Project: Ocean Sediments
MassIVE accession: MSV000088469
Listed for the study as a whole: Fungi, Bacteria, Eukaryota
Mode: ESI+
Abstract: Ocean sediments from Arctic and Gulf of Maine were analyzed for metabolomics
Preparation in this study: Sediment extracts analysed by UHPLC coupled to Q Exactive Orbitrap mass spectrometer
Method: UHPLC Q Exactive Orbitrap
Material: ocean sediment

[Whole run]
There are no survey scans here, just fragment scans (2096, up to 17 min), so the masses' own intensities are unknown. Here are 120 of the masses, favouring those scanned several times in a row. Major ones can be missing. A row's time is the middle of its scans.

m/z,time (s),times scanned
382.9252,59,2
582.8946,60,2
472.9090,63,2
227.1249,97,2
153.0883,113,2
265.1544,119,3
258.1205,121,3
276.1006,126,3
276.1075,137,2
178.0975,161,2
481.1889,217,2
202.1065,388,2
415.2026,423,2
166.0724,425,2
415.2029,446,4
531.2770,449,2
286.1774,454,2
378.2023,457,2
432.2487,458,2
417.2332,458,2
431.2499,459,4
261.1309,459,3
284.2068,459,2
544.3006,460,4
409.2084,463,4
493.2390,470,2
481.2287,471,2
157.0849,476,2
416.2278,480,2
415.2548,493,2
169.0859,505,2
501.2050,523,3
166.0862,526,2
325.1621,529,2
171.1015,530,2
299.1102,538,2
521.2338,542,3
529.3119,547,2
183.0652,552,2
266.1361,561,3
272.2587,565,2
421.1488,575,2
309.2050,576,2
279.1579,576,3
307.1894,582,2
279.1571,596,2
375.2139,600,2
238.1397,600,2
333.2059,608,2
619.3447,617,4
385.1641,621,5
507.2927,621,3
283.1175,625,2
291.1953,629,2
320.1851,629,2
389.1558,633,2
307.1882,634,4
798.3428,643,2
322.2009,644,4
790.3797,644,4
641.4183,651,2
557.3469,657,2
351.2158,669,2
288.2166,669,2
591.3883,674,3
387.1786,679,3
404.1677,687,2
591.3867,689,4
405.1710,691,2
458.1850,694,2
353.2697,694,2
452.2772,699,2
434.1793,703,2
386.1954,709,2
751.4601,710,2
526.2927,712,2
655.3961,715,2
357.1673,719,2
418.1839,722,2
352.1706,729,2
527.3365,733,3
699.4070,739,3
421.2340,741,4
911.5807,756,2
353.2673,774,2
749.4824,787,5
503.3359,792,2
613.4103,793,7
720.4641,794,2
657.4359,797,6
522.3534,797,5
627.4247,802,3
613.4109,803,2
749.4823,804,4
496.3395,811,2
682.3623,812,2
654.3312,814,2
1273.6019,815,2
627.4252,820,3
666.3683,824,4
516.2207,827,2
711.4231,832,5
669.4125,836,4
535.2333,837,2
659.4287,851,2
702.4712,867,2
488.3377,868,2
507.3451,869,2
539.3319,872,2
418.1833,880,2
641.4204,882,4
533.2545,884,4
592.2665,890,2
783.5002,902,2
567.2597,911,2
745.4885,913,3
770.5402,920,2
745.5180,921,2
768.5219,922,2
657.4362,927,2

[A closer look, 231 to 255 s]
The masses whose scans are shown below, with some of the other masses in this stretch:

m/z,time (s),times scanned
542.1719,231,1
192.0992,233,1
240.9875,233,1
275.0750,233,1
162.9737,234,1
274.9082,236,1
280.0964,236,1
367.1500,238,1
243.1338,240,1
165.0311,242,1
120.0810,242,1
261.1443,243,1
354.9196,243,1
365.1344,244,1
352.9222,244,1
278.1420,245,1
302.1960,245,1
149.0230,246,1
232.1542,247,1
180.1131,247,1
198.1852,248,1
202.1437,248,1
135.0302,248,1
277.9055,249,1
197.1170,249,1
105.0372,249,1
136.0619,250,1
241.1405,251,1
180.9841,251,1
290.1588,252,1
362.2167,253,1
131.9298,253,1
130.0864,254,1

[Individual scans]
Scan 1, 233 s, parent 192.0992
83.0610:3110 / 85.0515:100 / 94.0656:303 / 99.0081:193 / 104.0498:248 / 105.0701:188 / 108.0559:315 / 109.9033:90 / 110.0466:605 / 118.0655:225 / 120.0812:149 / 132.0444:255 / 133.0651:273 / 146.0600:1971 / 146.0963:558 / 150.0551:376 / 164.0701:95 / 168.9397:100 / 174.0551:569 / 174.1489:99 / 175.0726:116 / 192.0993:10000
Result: Best ion formula, uncertain: C7H10N7+.
Peaks: m/z 192.0993 C7H10N7+ precursor; m/z 108.0559 C5H6N3+ (loss of C2H4N4); m/z 83.0610 C4H7N2+
Structure candidates for C7H9N7 [M+H]+, most likely first: 6-(2-methylimidazol-1-yl)-1,3,5-triazine-2,4-diamine, Cc1nccn1-c1nc(N)nc(N)n1 (0.14); not listed (0.86)

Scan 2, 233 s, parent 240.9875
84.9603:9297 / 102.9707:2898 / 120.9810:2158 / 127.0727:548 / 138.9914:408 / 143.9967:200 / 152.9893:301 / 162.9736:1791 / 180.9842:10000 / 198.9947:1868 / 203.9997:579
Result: Reads as inorganic or metal-containing ion.

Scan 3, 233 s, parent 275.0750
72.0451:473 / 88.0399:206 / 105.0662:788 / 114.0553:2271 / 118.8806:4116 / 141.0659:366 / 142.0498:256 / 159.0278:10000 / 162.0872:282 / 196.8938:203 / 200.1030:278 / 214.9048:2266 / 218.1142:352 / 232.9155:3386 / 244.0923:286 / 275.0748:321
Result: [M+Na]+ of C10H12N4O4; a weak lead is Deoxyinosine, O=c1[nH]cnc2c1ncn2C1CC(O)C(CO)O1 or something close to it.
Peaks: m/z 275.0748 C10H12N4NaO4+ precursor; m/z 159.0278 C5H4N4NaO+; m/z 114.0553 C5H8NO2+; m/z 105.0662 C3H9N2O2+; m/z 72.0451 C3H6NO+
Structure candidates for C10H12N4O4 [M+Na]+, most likely first: Deoxyinosine, O=c1[nH]cnc2c1ncn2C1CC(O)C(CO)O1 (0.45); not listed (0.55)

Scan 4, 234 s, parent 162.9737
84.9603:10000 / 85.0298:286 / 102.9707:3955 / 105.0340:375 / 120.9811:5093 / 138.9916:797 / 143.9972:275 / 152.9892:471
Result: Reads as calcium adduct ion (CaC3H7O3S+).

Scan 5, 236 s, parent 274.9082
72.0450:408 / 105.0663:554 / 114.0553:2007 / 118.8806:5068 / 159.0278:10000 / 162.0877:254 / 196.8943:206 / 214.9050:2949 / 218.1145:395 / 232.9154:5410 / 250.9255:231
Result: Reads as inorganic or metal-containing ion.

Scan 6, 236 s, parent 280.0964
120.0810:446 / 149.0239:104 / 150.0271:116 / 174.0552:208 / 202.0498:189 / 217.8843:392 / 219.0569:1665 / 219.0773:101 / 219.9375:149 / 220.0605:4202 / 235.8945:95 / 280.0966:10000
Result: Reads as calcium adduct ion (CaC11H18N3O3+).

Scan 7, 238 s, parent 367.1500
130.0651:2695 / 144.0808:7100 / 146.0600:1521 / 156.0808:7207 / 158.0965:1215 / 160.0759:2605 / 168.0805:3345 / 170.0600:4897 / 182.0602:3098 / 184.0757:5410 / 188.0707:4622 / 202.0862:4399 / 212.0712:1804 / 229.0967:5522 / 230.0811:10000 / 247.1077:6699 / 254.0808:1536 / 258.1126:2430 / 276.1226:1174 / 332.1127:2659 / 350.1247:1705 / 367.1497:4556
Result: Tentative: 1-beta-D-Glucopyranosyl-L-tryptophan (C17H22N2O7, [M+H]+), NC(Cc1cn(C2OC(CO)C(O)C(O)C2O)c2ccccc12)C(=O)O, or a close isomer. Belongs to Nucleosides, nucleotides, and analogues > Nucleoside and nucleotide analogues.
Peaks: m/z 367.1497 C17H23N2O7+ precursor; m/z 332.1127 C17H18NO6+ (loss of H2O + NH3); m/z 258.1126 C15H16NO3+; m/z 230.0811 C13H12NO3+; m/z 229.0967 C13H13N2O2+; m/z 202.0862 C12H12NO2+; m/z 188.0707 C11H10NO2+; m/z 184.0757 C12H10NO+; m/z 182.0602 C12H8NO+; m/z 170.0600 C11H8NO+; m/z 168.0805 C12H10N+; m/z 160.0759 C10H10NO+; m/z 158.0965 C11H12N+; m/z 156.0808 C11H10N+; m/z 146.0600 C9H8NO+; m/z 144.0808 C10H10N+; m/z 130.0651 C9H8N+

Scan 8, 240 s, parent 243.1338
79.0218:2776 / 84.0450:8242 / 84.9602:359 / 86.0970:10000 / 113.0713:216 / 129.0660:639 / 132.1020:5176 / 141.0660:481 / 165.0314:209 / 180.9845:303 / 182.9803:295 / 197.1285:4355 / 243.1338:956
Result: Composition C11H19N2O4+; not identified further. Likely class: Carboxylic acids and derivatives.
Peaks: m/z 243.1338 C11H19N2O4+ precursor; m/z 197.1285 C10H17N2O2+ (loss of CH2O2); m/z 141.0660 C6H9N2O2+; m/z 132.1020 C6H14NO2+; m/z 129.0660 C5H9N2O2+; m/z 86.0970 C5H12N+; m/z 84.0450 C4H6NO+

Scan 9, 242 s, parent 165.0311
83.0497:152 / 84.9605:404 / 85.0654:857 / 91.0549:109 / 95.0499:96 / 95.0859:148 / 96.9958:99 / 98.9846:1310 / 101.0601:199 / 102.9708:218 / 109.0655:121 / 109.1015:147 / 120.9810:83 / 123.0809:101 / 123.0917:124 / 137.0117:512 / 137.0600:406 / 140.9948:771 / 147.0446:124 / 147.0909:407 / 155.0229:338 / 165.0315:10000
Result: Best ion formula, uncertain: C5H10O4P+.

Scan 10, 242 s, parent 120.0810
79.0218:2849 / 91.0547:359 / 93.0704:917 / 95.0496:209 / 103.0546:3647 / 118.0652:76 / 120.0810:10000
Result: Composition C8H10N+; not identified further.
Peaks: m/z 120.0810 C8H10N+ precursor; m/z 103.0546 C8H7+ (loss of NH3); m/z 93.0704 C7H9+ (loss of HCN); m/z 91.0547 C7H7+ (loss of CH3N)

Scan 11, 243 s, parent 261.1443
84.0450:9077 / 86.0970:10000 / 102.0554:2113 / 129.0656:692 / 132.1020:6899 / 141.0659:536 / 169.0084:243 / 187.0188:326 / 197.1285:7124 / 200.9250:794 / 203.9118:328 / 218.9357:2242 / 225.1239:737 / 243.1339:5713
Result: C11H21N2O5+; most likely C11H20N2O5 as [M+H]+. No structure assigned. Likely class: Carboxylic acids and derivatives.
Peaks: m/z 243.1339 C11H19N2O4+ (loss of H2O); m/z 225.1239 C11H17N2O3+ (loss of 2 H2O); m/z 197.1285 C10H17N2O2+ (loss of CH2O2 + H2O); m/z 141.0659 C6H9N2O2+; m/z 132.1020 C6H14NO2+; m/z 129.0656 C5H9N2O2+; m/z 102.0554 C4H8NO2+; m/z 86.0970 C5H12N+; m/z 84.0450 C4H6NO+
Structure candidates for C11H20N2O5 [M+H]+, most likely first: glutamylisoleucine, CCC(C)C(NC(=O)C(N)CCC(=O)O)C(=O)O (0.43); Glu-Leu, CC(C)CC(NC(=O)C(N)CCC(=O)O)C(=O)O (0.03); gamma-Glu-Ile, CCC(C)C(NC(=O)CCC(N)C(=O)O)C(=O)O (0.03); not listed (0.51)

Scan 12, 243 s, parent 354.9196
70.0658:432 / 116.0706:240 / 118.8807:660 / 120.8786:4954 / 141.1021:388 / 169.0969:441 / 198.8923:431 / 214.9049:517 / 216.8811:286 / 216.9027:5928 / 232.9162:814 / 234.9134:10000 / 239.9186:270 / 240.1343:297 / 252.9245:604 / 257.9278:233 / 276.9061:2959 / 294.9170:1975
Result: Reads as inorganic or metal-containing ion.

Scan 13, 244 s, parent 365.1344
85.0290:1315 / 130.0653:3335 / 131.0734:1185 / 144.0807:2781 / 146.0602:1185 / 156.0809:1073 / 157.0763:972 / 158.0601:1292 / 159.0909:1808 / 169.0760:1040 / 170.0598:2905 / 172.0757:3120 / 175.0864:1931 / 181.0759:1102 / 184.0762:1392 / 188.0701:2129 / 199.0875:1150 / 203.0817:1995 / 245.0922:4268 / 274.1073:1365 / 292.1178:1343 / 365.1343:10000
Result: Level 4: C17H20N2O7 | [M+H]+.
Peaks: m/z 365.1343 C17H21N2O7+ precursor; m/z 292.1178 C15H18NO5+ (loss of C2H3NO2); m/z 274.1073 C15H16NO4+ (loss of C2H5NO3); m/z 245.0922 C13H13N2O3+; m/z 203.0817 C11H11N2O2+; m/z 199.0875 C12H11N2O+; m/z 188.0701 C11H10NO2+; m/z 184.0762 C12H10NO+; m/z 181.0759 C12H9N2+; m/z 175.0864 C10H11N2O+; m/z 172.0757 C11H10NO+; m/z 170.0598 C11H8NO+; m/z 169.0760 C11H9N2+; m/z 158.0601 C10H8NO+; m/z 157.0763 C10H9N2+; m/z 156.0809 C11H10N+; m/z 146.0602 C9H8NO+; m/z 144.0807 C10H10N+; m/z 131.0734 C9H9N+•; m/z 130.0653 C9H8N+; m/z 85.0290 C4H5O2+

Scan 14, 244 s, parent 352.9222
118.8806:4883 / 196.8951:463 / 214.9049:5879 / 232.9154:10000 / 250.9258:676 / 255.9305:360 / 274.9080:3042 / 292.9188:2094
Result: Reads as inorganic or metal-containing ion.

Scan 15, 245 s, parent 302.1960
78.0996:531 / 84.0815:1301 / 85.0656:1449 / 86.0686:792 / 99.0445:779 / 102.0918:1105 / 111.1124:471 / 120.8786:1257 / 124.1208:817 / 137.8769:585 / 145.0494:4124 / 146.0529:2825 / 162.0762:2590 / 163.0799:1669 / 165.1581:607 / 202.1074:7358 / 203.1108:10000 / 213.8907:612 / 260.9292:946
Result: Best ion formula, uncertain: C15H28NO5+.
Peaks: m/z 202.1074 C9H16NO4+; m/z 162.0762 C6H12NO4+; m/z 145.0494 C6H9O4+; m/z 102.0918 C5H12NO+; m/z 99.0445 C5H7O2+; m/z 85.0656 C5H9O+; m/z 84.0815 C5H10N+
Structure candidates for C15H27NO5 [M+H]+, most likely first: CC1(C)CC(O)CC(C)(C)N1C(CCCC(=O)O)C(=O)O (in silico) (0.06); CC1(C)CC(O)CC(C)(C)N1CCOC(=O)CCOC=O (0.05); CC1(C)CC(O)CC(C)(C)N1CCOC(=O)CCC(=O)O (0.03); not listed (0.86)

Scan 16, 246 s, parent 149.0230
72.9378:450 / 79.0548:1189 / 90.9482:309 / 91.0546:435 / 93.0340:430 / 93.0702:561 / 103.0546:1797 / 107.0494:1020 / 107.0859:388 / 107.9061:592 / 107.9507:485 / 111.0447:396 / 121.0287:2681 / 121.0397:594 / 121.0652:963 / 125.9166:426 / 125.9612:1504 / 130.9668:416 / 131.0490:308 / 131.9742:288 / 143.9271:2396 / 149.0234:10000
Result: Best ion formula, uncertain: C8H5O3+.

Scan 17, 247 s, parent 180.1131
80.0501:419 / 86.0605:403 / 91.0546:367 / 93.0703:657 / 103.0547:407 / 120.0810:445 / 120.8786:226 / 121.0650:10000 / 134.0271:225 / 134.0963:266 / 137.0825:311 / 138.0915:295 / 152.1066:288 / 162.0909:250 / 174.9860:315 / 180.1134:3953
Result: C9H14N3O+; most likely C9H13N3O as [M+H]+. No structure assigned.
Peaks: m/z 180.1134 C9H14N3O+ precursor; m/z 121.0650 C8H9O+ (loss of CH5N3); m/z 120.0810 C8H10N+ (loss of CH4N2O); m/z 103.0547 C8H7+ (loss of CH7N3O); m/z 93.0703 C7H9+ (loss of C2H5N3O); m/z 86.0605 C4H8NO+ (loss of C5H6N2); m/z 80.0501 C5H6N+

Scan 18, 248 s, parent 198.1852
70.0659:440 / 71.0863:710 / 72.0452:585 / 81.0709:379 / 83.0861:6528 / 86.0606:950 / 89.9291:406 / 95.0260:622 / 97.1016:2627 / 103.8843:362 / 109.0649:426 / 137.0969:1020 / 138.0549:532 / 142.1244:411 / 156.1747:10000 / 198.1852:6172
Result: C12H24NO+; most likely C12H23NO as [M+H]+. No structure assigned.
Peaks: m/z 198.1852 C12H24NO+ precursor; m/z 156.1747 C10H22N+ (loss of C2H2O); m/z 97.1016 C7H13+; m/z 86.0606 C4H8NO+; m/z 83.0861 C6H11+; m/z 72.0452 C3H6NO+; m/z 71.0863 C5H11+; m/z 70.0659 C4H8N+

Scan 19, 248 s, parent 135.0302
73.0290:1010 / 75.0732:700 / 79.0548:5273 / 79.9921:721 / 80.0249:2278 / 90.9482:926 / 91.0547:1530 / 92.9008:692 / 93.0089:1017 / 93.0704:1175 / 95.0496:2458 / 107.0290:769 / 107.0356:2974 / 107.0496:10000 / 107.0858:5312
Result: Mass differences fit CO to 107.0356. Small ions: 107.0356 C4H3N4+, 80.0249 C3H2N3+, 73.0290 C3H5O2+.

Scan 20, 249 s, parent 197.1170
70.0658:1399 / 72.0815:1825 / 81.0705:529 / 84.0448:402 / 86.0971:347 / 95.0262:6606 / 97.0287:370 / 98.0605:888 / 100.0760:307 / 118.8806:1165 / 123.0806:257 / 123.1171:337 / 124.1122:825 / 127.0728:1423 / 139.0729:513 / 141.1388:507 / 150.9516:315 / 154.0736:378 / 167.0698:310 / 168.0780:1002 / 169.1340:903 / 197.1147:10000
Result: Small ions: 124.1122 C8H14N+, 123.1171 C9H15+, 97.0287 C5H5O2+, 81.0705 C6H9+.

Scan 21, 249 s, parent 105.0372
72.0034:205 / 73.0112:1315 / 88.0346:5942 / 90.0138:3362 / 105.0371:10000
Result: C4H9OS+; most likely C4H8OS as [M+H]+. No structure assigned.
Peaks: m/z 105.0371 C4H9OS+ precursor; m/z 73.0112 C3H5S+ (loss of CH4O)

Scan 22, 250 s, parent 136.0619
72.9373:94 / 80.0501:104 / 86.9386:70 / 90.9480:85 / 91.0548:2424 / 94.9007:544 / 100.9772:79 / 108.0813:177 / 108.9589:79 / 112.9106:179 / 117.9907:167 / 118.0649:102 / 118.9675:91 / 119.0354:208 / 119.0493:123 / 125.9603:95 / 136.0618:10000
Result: Composition C5H6N5+; not identified further.

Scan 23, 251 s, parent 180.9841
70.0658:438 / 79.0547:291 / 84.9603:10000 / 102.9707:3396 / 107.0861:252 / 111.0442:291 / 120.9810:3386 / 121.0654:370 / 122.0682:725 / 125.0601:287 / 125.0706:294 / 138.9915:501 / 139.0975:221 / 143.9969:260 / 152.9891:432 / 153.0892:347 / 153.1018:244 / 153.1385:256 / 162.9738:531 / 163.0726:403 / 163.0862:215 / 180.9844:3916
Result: Reads as calcium adduct ion (CaC3H9O4S+).

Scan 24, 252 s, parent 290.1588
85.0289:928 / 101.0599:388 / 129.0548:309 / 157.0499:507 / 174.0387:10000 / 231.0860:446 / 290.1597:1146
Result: Small ions: 157.0499 C7H9O4+, 85.0289 C4H5O2+.

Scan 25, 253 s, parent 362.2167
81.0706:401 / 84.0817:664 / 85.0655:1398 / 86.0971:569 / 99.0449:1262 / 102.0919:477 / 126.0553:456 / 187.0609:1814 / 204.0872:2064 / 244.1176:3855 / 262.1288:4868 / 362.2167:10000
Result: C17H32NO7+; most likely C17H31NO7 as [M+H]+. No structure assigned.
Peaks: m/z 362.2167 C17H32NO7+ precursor; m/z 262.1288 C11H20NO6+; m/z 244.1176 C11H18NO5+; m/z 204.0872 C8H14NO5+; m/z 187.0609 C8H11O5+; m/z 126.0553 C6H8NO2+; m/z 102.0919 C5H12NO+; m/z 99.0449 C5H7O2+; m/z 86.0971 C5H12N+; m/z 85.0655 C5H9O+; m/z 84.0817 C5H10N+; m/z 81.0706 C6H9+

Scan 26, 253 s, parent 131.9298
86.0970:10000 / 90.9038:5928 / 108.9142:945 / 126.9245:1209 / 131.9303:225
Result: Reads as inorganic or metal-containing ion. A better scan would help confirm this.

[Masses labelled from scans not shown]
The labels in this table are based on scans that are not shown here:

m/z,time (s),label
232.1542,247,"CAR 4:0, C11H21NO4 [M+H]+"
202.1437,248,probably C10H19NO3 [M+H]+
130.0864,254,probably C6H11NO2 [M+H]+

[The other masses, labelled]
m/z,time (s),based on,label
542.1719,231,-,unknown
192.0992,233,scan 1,tentatively C7H10N7+
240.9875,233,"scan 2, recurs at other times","probably an inorganic or metal-containing ion (perhaps background, or a peak's tail)"
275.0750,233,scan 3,"tentatively Deoxyinosine or an isomer, C10H12N4O4 [M+Na]+"
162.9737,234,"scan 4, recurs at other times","probably a calcium adduct ion (perhaps background, or a peak's tail)"
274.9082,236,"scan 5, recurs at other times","probably an inorganic or metal-containing ion (perhaps background, or a peak's tail)"
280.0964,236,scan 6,probably a calcium adduct ion
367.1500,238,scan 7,"tentatively 1-beta-D-Glucopyranosyl-L-tryptophan or an isomer, C17H22N2O7 [M+H]+"
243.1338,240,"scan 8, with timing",probably [M+H-H2O]+ of the molecule that gives 261.1443 (C11H20N2O5)
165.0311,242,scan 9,tentatively C5H10O4P+
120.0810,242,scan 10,C8H10N+
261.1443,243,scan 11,probably C11H20N2O5 [M+H]+
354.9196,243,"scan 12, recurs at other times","probably an inorganic or metal-containing ion (perhaps background, or a peak's tail)"
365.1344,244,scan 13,probably C17H20N2O7 [M+H]+
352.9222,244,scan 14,probably an inorganic or metal-containing ion
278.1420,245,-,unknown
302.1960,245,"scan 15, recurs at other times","tentatively C15H28NO5+ (perhaps background, or a peak's tail)"
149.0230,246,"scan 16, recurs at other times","tentatively C8H5O3+ (perhaps background, or a peak's tail)"
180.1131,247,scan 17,probably C9H13N3O [M+H]+
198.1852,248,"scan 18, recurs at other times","probably C12H23NO [M+H]+ (perhaps background, or a peak's tail)"
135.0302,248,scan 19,unknown
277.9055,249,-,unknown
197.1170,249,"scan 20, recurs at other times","unknown (perhaps background, or a peak's tail)"
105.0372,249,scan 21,probably C4H8OS [M+H]+
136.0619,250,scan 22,probably C5H6N5+
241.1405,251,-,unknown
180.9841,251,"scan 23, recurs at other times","probably a calcium adduct ion (perhaps background, or a peak's tail)"
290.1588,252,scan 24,unknown
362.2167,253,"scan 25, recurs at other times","probably C17H31NO7 [M+H]+ (perhaps background, or a peak's tail)"
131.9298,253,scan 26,probably an inorganic or metal-containing ion

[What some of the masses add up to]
- At 243 s, 2 masses probably come from one molecule, C11H20N2O5: 261.1443 [M+H]+ and 243.1338 [M+H-H2O]+.